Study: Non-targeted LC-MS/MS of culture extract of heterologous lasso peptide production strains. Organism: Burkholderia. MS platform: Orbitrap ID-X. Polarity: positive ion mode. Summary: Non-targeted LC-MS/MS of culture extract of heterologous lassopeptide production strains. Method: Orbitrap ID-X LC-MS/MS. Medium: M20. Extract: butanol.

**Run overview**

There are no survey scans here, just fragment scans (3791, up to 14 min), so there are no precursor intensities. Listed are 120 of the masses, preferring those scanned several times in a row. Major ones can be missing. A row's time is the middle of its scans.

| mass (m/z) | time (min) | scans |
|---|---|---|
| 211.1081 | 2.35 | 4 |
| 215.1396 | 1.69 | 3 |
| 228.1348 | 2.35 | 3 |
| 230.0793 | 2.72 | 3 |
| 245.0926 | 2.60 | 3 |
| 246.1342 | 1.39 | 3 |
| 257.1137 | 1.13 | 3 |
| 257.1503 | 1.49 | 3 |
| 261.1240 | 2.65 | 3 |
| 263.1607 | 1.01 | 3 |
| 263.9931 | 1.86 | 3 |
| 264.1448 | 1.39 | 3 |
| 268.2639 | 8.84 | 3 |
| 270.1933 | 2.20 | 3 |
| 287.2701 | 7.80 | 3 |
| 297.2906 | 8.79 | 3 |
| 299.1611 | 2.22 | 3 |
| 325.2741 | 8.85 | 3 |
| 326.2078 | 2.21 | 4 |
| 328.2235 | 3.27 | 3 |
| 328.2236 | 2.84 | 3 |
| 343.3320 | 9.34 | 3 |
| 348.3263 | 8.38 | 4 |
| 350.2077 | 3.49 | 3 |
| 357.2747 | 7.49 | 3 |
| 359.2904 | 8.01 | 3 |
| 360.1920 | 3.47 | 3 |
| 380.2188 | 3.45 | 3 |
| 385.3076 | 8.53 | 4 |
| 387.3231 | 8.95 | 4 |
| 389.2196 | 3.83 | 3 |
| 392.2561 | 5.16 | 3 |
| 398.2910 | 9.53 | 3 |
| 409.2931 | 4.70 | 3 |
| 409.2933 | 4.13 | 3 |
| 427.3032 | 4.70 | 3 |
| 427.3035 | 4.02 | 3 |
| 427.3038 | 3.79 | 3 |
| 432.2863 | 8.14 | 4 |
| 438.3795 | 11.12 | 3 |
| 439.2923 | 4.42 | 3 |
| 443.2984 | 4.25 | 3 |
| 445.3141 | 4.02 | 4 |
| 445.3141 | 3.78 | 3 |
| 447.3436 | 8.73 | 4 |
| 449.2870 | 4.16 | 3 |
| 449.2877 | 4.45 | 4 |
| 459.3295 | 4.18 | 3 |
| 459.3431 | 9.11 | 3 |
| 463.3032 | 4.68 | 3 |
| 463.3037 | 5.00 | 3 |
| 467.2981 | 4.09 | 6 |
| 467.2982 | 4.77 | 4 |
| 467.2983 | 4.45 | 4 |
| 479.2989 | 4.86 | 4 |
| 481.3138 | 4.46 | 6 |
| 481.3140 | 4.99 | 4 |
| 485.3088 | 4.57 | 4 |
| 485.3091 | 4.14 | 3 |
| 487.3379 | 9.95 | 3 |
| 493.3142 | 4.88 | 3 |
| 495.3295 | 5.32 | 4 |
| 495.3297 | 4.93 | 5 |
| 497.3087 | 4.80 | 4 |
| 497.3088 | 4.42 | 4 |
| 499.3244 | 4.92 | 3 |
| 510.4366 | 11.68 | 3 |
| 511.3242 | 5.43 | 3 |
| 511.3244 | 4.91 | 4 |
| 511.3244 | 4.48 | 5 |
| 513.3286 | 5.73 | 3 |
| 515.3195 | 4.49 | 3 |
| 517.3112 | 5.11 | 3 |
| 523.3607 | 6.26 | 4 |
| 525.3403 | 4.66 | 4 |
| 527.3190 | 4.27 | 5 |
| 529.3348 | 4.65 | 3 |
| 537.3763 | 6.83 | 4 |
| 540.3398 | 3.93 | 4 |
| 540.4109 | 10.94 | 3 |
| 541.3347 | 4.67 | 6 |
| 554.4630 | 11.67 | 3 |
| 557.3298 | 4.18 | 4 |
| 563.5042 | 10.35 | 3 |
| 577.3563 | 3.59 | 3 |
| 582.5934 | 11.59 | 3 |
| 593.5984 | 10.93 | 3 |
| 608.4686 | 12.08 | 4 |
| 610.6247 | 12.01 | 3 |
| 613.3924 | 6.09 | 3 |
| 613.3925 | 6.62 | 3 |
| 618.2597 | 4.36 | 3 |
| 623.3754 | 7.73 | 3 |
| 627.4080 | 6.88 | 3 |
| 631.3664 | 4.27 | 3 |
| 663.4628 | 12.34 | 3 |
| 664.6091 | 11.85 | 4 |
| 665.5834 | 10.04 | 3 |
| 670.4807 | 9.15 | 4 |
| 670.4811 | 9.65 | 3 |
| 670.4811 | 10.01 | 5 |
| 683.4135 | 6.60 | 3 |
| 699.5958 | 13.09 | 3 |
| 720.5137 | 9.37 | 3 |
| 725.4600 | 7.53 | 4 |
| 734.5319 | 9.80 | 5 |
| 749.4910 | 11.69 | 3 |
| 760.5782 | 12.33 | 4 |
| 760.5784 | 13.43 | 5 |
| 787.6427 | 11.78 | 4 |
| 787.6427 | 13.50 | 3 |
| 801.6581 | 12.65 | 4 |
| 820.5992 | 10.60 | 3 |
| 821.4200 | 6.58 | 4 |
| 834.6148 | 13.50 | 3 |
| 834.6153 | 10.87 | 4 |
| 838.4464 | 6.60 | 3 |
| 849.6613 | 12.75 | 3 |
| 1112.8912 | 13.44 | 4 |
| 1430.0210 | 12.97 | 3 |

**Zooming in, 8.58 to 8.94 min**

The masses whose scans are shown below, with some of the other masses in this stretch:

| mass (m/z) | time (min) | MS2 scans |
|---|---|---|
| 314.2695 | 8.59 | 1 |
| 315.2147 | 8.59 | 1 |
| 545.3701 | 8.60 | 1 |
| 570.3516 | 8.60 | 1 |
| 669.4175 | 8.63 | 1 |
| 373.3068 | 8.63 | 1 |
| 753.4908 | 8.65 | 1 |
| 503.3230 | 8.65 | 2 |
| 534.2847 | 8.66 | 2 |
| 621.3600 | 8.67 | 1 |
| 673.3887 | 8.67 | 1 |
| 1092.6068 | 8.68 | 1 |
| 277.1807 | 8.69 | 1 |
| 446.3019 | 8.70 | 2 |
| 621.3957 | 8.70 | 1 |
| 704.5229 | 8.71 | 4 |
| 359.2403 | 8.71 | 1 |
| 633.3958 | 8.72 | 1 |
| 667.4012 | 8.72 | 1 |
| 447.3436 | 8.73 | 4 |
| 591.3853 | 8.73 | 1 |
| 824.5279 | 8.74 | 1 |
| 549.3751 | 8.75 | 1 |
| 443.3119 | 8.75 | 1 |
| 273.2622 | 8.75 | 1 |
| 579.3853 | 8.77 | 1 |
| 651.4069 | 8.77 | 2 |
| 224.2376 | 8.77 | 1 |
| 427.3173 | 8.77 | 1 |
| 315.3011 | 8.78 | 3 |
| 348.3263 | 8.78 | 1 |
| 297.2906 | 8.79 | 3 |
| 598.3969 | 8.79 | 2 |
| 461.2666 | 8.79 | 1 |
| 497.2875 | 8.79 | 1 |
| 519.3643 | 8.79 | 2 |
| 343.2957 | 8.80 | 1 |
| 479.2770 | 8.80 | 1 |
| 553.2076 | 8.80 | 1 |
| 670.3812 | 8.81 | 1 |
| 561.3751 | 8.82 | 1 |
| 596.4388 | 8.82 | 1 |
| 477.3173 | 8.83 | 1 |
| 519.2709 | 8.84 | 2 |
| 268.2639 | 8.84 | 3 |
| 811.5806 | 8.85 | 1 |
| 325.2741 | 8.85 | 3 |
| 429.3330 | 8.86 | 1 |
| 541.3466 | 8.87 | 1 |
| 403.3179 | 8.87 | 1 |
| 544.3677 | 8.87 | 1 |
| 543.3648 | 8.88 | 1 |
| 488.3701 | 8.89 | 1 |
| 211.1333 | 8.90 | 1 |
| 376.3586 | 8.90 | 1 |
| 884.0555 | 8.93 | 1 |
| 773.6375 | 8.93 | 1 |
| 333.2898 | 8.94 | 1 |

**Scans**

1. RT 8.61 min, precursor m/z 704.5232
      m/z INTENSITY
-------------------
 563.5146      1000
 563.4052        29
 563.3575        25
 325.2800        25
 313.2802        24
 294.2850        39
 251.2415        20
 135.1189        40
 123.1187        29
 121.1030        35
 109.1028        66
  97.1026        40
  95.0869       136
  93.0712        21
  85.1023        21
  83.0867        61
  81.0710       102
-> Composition C38H75NO8P+; not identified further. Likely class: Glycerophospholipids.
Assigned peaks: 563.5146 C33H72O4P+

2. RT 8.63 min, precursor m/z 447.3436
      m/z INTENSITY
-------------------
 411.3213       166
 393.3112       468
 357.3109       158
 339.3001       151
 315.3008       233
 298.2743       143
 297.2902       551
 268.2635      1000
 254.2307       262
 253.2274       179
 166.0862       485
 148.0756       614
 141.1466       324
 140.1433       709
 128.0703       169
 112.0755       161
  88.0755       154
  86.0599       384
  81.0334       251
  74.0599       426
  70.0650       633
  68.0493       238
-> Ion C23H47N2O6+, likely [M+H]+ of C23H46N2O6; structure open.
Assigned peaks: 411.3213 C23H43N2O4+ loss of 2 H2O; 393.3112 C23H41N2O3+ loss of 3 H2O; 357.3109 C20H41N2O3+ loss of C3H6O3; 339.3001 C20H39N2O2+; 315.3008 C18H39N2O2+; 298.2743 C18H36NO2+; 297.2902 C18H37N2O+; 268.2635 C17H34NO+; 253.2274 C15H29N2O+; 166.0862 C9H12NO2+; 148.0756 C9H10NO+; 140.1433 C9H18N+; 128.0703 C6H10NO2+; 112.0755 C6H10NO+; 88.0755 C4H10NO+; 86.0599 C4H8NO+; 81.0334 C5H5O+; 74.0599 C3H8NO+; 70.0650 C4H8N+; 68.0493 C4H6N+

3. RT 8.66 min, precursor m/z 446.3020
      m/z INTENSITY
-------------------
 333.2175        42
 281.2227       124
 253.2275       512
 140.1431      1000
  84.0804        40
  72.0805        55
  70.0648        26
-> Composition C25H40N3O4+; not identified further.
Assigned peaks: 333.2175 C19H29N2O3+; 281.2227 C16H29N2O2+; 253.2275 C15H29N2O+; 140.1431 C9H18N+; 84.0804 C5H10N+; 72.0805 C4H10N+

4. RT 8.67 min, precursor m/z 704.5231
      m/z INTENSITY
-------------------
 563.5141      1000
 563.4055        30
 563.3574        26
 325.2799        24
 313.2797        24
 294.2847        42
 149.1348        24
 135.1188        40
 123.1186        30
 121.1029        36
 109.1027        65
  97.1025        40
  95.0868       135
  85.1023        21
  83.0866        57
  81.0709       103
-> Composition C38H75NO8P+; not identified further. Likely class: Glycerophospholipids.
Assigned peaks: 563.5141 C33H72O4P+

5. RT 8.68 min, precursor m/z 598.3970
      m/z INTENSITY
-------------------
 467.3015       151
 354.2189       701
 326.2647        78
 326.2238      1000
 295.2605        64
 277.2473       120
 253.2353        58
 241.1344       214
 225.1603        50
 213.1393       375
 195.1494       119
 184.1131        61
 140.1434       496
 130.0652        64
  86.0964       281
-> Fragments with one fitting formula: 140.1434 C9H18N+, 130.0652 C9H8N+, 86.0964 C5H12N+.

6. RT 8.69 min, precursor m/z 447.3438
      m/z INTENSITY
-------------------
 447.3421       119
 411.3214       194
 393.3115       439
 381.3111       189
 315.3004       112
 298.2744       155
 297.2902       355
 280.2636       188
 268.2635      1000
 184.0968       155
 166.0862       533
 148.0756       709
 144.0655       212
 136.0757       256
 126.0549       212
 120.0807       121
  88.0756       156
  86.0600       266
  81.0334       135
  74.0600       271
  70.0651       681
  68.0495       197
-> Ion C23H47N2O6+, likely [M+H]+ of C23H46N2O6; structure open.
Assigned peaks: 447.3421 C23H47N2O6+ (precursor); 411.3214 C23H43N2O4+ loss of 2 H2O; 393.3115 C23H41N2O3+ loss of 3 H2O; 381.3111 C22H41N2O3+; 315.3004 C18H39N2O2+; 298.2744 C18H36NO2+; 297.2902 C18H37N2O+; 280.2636 C18H34NO+; 268.2635 C17H34NO+; 184.0968 C9H14NO3+; 166.0862 C9H12NO2+; 148.0756 C9H10NO+; 144.0655 C6H10NO3+; 136.0757 C8H10NO+; 126.0549 C6H8NO2+; 120.0807 C8H10N+; 88.0756 C4H10NO+; 86.0600 C4H8NO+; 81.0334 C5H5O+; 74.0600 C3H8NO+; 70.0651 C4H8N+; 68.0495 C4H6N+

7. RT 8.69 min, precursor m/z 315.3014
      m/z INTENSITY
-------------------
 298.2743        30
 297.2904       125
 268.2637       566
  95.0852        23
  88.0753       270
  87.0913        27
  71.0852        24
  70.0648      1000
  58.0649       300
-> Composition C18H39N2O2+; not identified further.
Assigned peaks: 297.2904 C18H37N2O+ loss of H2O; 268.2637 C17H34NO+ loss of CH5NO; 88.0753 C4H10NO+; 70.0648 C4H8N+; 58.0649 C3H8N+

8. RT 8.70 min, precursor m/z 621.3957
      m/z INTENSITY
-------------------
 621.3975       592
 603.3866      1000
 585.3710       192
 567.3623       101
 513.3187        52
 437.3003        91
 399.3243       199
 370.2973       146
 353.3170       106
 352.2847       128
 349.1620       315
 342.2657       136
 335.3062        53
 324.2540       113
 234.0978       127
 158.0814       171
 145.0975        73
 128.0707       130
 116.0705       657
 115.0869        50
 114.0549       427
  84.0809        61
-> Neutral losses: 3 H2O to 567.3623. Fragments with one fitting formula: 158.0814 C7H12NO3+, 145.0975 C6H13N2O2+, 128.0707 C6H10NO2+, 116.0705 C5H10NO2+, 115.0869 C5H11N2O+, 114.0549 C5H8NO2+, 84.0809 C5H10N+.

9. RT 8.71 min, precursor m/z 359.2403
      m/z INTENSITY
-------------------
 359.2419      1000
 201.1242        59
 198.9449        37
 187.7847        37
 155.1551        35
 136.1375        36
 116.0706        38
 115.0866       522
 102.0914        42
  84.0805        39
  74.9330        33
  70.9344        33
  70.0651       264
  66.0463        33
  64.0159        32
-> Ranked ion formulas (unconfirmed): C15H31N6O4+ 0.09. Fragments with one fitting formula: 116.0706 C5H10NO2+, 115.0866 C5H11N2O+, 102.0914 C5H12NO+, 84.0805 C5H10N+, 70.0651 C4H8N+.

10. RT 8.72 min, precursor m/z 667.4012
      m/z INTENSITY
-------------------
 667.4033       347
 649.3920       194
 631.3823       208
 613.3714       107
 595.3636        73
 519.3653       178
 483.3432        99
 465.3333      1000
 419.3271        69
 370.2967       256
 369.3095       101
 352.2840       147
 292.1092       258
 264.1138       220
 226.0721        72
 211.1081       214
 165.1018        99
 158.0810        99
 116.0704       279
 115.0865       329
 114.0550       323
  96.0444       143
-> Fragments with one fitting formula: 158.0810 C7H12NO3+, 116.0704 C5H10NO2+, 115.0865 C5H11N2O+, 114.0550 C5H8NO2+, 96.0444 C5H6NO+.

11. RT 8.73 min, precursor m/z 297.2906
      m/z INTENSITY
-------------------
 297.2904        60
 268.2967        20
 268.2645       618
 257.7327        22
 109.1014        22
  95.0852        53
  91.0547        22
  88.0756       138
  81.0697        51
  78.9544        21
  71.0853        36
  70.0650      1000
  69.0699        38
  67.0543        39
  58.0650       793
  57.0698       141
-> Composition C18H37N2O+; not identified further.
Assigned peaks: 297.2904 C18H37N2O+ (precursor); 268.2645 C17H34NO+ loss of CH3N; 95.0852 C7H11+; 88.0756 C4H10NO+; 81.0697 C6H9+; 70.0650 C4H8N+; 58.0650 C3H8N+; 57.0698 C4H9+

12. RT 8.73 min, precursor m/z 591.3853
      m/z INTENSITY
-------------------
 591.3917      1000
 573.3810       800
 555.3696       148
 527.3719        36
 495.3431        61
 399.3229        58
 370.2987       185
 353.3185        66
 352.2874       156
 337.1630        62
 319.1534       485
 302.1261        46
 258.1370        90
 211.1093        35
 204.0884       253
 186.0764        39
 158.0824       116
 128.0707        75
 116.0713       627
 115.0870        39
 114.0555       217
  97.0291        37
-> Fragments with one fitting formula: 128.0707 C6H10NO2+, 116.0713 C5H10NO2+, 114.0555 C5H8NO2+.

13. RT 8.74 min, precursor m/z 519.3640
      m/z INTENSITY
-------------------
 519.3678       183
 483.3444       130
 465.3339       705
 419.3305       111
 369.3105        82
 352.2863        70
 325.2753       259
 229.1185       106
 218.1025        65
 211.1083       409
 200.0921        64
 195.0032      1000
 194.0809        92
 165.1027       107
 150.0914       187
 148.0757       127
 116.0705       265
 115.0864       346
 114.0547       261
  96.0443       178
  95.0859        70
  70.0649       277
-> Ion C26H51N2O8+, likely [M+H]+ of C26H50N2O8; structure open.
Assigned peaks: 519.3678 C26H51N2O8+ (precursor); 483.3444 C26H47N2O6+ loss of 2 H2O; 465.3339 C26H45N2O5+ loss of 3 H2O; 369.3105 C21H41N2O3+; 325.2753 C23H35N+•; 229.1185 C10H17N2O4+; 218.1025 C9H16NO5+; 211.1083 C10H15N2O3+; 200.0921 C9H14NO4+; 194.0809 C10H12NO3+; 165.1027 C9H13N2O+; 150.0914 C9H12NO+; 148.0757 C9H10NO+; 116.0705 C5H10NO2+; 115.0864 C5H11N2O+; 114.0547 C5H8NO2+; 96.0443 C5H6NO+; 95.0859 C7H11+; 70.0649 C4H8N+

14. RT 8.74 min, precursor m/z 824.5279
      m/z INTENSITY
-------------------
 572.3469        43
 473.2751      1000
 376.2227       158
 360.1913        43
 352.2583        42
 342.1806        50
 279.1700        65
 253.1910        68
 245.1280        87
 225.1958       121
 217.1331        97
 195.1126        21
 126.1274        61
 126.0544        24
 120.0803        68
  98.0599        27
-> Fragments with one fitting formula: 126.1274 C8H16N+, 120.0803 C8H10N+.

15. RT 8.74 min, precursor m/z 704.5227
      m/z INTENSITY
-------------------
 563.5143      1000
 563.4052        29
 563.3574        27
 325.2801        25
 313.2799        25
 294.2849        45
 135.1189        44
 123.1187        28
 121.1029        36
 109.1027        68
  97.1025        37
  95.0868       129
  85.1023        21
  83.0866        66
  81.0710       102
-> Composition C38H75NO8P+; not identified further. Likely class: Glycerophospholipids.
Assigned peaks: 563.5143 C33H72O4P+

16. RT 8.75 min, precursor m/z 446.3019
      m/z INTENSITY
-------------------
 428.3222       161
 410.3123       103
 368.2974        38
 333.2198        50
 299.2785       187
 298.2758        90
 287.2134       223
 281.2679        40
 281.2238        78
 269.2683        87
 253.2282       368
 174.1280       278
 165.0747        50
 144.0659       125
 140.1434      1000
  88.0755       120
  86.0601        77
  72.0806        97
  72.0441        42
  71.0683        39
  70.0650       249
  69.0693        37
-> Composition C25H40N3O4+; not identified further.
Assigned peaks: 253.2282 C15H29N2O+; 174.1280 C12H16N+; 144.0659 C6H10NO3+; 140.1434 C9H18N+; 88.0755 C4H10NO+; 86.0601 C4H8NO+; 72.0806 C4H10N+; 72.0441 C3H6NO+; 70.0650 C4H8N+

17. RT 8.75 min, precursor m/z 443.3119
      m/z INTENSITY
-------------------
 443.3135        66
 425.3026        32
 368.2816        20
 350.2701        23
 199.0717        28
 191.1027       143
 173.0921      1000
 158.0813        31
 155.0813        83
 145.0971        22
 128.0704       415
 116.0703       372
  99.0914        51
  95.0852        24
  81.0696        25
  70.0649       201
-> Ion C23H43N2O6+, likely [M+H]+ of C23H42N2O6; structure open. Likely class: Carboxylic acids and derivatives.
Assigned peaks: 443.3135 C23H43N2O6+ (precursor); 191.1027 C7H15N2O4+; 173.0921 C7H13N2O3+; 155.0813 C7H11N2O2+; 128.0704 C6H10NO2+; 116.0703 C5H10NO2+; 99.0914 C5H11N2+; 70.0649 C4H8N+

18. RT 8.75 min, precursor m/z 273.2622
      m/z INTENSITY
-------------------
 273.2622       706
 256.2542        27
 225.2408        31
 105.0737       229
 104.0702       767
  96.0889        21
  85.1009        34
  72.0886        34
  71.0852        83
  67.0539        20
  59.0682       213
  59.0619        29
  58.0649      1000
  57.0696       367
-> Composition C16H34NO2+; not identified further. What was isolated is the M+1 isotope of that ion.

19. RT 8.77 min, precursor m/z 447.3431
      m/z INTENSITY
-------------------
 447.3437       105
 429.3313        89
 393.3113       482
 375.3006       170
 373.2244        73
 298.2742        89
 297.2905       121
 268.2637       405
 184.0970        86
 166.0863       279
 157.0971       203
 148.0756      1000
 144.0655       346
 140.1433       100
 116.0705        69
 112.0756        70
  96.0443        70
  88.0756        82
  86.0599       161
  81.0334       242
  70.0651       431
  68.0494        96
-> Ion C23H47N2O6+, likely [M+H]+ of C23H46N2O6; structure open.
Assigned peaks: 447.3437 C23H47N2O6+ (precursor); 429.3313 C23H45N2O5+ loss of H2O; 393.3113 C23H41N2O3+ loss of 3 H2O; 375.3006 C23H39N2O2+; 298.2742 C18H36NO2+; 297.2905 C18H37N2O+; 268.2637 C17H34NO+; 184.0970 C9H14NO3+; 166.0863 C9H12NO2+; 157.0971 C7H13N2O2+; 148.0756 C9H10NO+; 144.0655 C6H10NO3+; 140.1433 C9H18N+; 116.0705 C5H10NO2+; 112.0756 C6H10NO+; 96.0443 C5H6NO+; 88.0756 C4H10NO+; 86.0599 C4H8NO+; 81.0334 C5H5O+; 70.0651 C4H8N+; 68.0494 C4H6N+

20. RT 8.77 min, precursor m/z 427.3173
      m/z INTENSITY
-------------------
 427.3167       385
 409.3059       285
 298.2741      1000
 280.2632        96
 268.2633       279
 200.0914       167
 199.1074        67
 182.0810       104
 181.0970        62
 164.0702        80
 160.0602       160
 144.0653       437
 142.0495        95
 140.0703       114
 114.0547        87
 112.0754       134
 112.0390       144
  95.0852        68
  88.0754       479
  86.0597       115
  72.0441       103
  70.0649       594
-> Tentative composition C23H43N2O5+.
Assigned peaks: 427.3167 C23H43N2O5+ (precursor); 409.3059 C23H41N2O4+ loss of H2O; 298.2741 C18H36NO2+; 280.2632 C18H34NO+; 268.2633 C17H34NO+; 200.0914 C9H14NO4+; 199.1074 C9H15N2O3+; 182.0810 C9H12NO3+; 181.0970 C9H13N2O2+; 164.0702 C9H10NO2+; 160.0602 C6H10NO4+; 144.0653 C6H10NO3+; 142.0495 C6H8NO3+; 140.0703 C7H10NO2+; 114.0547 C5H8NO2+; 112.0754 C6H10NO+; 112.0390 C5H6NO2+; 95.0852 C7H11+; 88.0754 C4H10NO+; 86.0597 C4H8NO+; 72.0441 C3H6NO+; 70.0649 C4H8N+

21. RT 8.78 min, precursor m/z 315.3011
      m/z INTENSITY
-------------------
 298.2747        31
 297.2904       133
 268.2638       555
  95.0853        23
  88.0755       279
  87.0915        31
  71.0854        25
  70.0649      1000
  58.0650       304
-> Composition C18H39N2O2+; not identified further.
Assigned peaks: 297.2904 C18H37N2O+ loss of H2O; 268.2638 C17H34NO+ loss of CH5NO; 88.0755 C4H10NO+; 70.0649 C4H8N+; 58.0650 C3H8N+

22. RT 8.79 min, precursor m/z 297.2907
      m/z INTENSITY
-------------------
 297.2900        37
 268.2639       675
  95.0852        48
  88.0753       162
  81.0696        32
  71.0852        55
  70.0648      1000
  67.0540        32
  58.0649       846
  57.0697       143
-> Composition C18H37N2O+; not identified further.
Assigned peaks: 297.2900 C18H37N2O+ (precursor); 268.2639 C17H34NO+ loss of CH3N; 95.0852 C7H11+; 88.0753 C4H10NO+; 71.0852 C5H11+; 70.0648 C4H8N+; 58.0649 C3H8N+; 57.0697 C4H9+

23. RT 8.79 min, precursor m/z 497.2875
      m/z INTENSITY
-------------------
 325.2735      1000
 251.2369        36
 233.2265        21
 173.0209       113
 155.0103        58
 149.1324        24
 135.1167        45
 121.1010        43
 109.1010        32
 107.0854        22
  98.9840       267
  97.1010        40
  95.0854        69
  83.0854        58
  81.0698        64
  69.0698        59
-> Ion C23H46O9P+, likely [M+H]+ of C23H45O9P; structure open. Likely class: Glycerophospholipids.
Assigned peaks: 325.2735 C20H37O3+; 173.0209 C3H10O6P+; 155.0103 C3H8O5P+; 135.1167 C10H15+; 121.1010 C9H13+; 98.9840 H4O4P+; 95.0854 C7H11+; 83.0854 C6H11+; 81.0698 C6H9+; 69.0698 C5H9+

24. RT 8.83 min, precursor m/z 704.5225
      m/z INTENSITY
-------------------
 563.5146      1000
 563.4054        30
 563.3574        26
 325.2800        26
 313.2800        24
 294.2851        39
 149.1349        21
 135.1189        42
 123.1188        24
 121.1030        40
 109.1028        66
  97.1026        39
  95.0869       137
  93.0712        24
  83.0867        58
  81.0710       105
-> Composition C38H75NO8P+; not identified further. Likely class: Glycerophospholipids.
Assigned peaks: 563.5146 C33H72O4P+

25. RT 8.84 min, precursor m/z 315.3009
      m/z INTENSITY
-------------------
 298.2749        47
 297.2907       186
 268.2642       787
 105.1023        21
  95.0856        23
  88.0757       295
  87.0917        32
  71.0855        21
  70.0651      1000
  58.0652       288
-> Composition C18H39N2O2+; not identified further.
Assigned peaks: 298.2749 C18H36NO2+ loss of NH3; 297.2907 C18H37N2O+ loss of H2O; 268.2642 C17H34NO+ loss of CH5NO; 88.0757 C4H10NO+; 70.0651 C4H8N+; 58.0652 C3H8N+

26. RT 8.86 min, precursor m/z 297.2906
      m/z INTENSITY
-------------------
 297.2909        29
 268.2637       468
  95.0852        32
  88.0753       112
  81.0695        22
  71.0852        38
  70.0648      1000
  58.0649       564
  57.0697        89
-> Composition C18H37N2O+; not identified further.
Assigned peaks: 297.2909 C18H37N2O+ (precursor); 268.2637 C17H34NO+ loss of CH3N; 88.0753 C4H10NO+; 70.0648 C4H8N+; 58.0649 C3H8N+; 57.0697 C4H9+

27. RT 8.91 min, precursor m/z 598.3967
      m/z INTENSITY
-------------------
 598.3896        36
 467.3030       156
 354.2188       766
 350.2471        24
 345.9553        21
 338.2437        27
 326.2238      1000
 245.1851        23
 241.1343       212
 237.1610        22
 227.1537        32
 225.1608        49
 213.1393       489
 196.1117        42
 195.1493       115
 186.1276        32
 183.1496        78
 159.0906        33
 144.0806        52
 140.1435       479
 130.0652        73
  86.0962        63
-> Fragments with one fitting formula: 144.0806 C10H10N+, 140.1435 C9H18N+, 130.0652 C9H8N+, 86.0962 C5H12N+.

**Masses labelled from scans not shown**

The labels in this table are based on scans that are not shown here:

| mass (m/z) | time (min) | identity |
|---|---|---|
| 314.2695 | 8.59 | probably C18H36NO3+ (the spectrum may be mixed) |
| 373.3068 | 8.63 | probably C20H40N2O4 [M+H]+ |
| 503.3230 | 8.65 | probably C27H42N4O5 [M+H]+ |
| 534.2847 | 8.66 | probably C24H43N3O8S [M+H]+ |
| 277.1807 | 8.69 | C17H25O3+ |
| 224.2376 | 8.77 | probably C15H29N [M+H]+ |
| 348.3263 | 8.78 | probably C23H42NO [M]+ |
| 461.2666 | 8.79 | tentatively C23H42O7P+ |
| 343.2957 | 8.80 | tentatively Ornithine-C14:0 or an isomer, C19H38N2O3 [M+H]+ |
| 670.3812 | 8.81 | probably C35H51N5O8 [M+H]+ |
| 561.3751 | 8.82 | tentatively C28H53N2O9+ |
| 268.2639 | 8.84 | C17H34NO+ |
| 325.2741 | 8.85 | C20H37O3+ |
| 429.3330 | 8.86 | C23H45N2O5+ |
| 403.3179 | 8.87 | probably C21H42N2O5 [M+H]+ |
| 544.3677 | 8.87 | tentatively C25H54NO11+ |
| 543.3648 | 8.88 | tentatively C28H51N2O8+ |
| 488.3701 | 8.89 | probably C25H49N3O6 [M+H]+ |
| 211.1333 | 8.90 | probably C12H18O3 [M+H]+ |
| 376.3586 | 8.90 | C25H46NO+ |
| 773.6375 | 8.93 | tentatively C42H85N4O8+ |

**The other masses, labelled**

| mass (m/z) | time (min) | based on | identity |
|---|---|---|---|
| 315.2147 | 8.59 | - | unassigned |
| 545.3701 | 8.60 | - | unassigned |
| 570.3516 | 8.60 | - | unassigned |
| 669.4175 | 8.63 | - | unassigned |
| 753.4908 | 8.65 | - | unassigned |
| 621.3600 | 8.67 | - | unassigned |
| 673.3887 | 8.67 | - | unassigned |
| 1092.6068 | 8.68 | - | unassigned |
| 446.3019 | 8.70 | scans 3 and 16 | C25H40N3O4+ |
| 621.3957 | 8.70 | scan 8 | unassigned |
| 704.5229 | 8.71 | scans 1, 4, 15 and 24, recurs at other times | C38H75NO8P+ (perhaps background, or a peak's tail) |
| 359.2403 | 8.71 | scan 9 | unassigned |
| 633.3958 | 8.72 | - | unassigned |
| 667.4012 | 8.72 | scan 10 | unassigned |
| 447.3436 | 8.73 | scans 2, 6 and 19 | probably C23H46N2O6 [M+H]+ |
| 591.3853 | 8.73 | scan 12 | unassigned |
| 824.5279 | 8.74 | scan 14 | unassigned |
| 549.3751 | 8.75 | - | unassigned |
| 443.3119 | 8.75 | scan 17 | probably C23H42N2O6 [M+H]+ |
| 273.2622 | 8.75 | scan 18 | perhaps an isotope peak of C16H34NO2+ |
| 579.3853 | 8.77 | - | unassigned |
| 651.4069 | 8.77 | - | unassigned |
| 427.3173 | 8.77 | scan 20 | tentatively C23H43N2O5+ |
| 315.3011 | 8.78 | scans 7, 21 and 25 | C18H39N2O2+ |
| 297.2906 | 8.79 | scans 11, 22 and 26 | C18H37N2O+ |
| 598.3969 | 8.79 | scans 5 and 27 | unassigned |
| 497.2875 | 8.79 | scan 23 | probably C23H45O9P [M+H]+ |
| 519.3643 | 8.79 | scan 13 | probably C26H50N2O8 [M+H]+ |
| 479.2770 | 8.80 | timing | probably [M+H-H2O]+ of the molecule that gives 497.2875 (C23H45O9P) |
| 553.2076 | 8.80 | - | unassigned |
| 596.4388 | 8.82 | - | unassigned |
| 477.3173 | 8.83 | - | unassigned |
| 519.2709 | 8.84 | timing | probably [M+Na]+ of the molecule that gives 497.2875 (C23H45O9P) |
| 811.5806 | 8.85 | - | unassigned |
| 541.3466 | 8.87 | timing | probably [M+Na]+ of the molecule that gives 519.3643 (C26H50N2O8) |
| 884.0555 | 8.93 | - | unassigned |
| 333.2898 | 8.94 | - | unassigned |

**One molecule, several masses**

- At 8.79 min, 3 masses probably come from one molecule, C23H45O9P: 497.2875 [M+H]+, 519.2709 [M+Na]+ and 479.2770 [M+H-H2O]+.
- At 8.79 min, 2 masses probably come from one molecule, C26H50N2O8: 519.3643 [M+H]+ and 541.3466 [M+Na]+.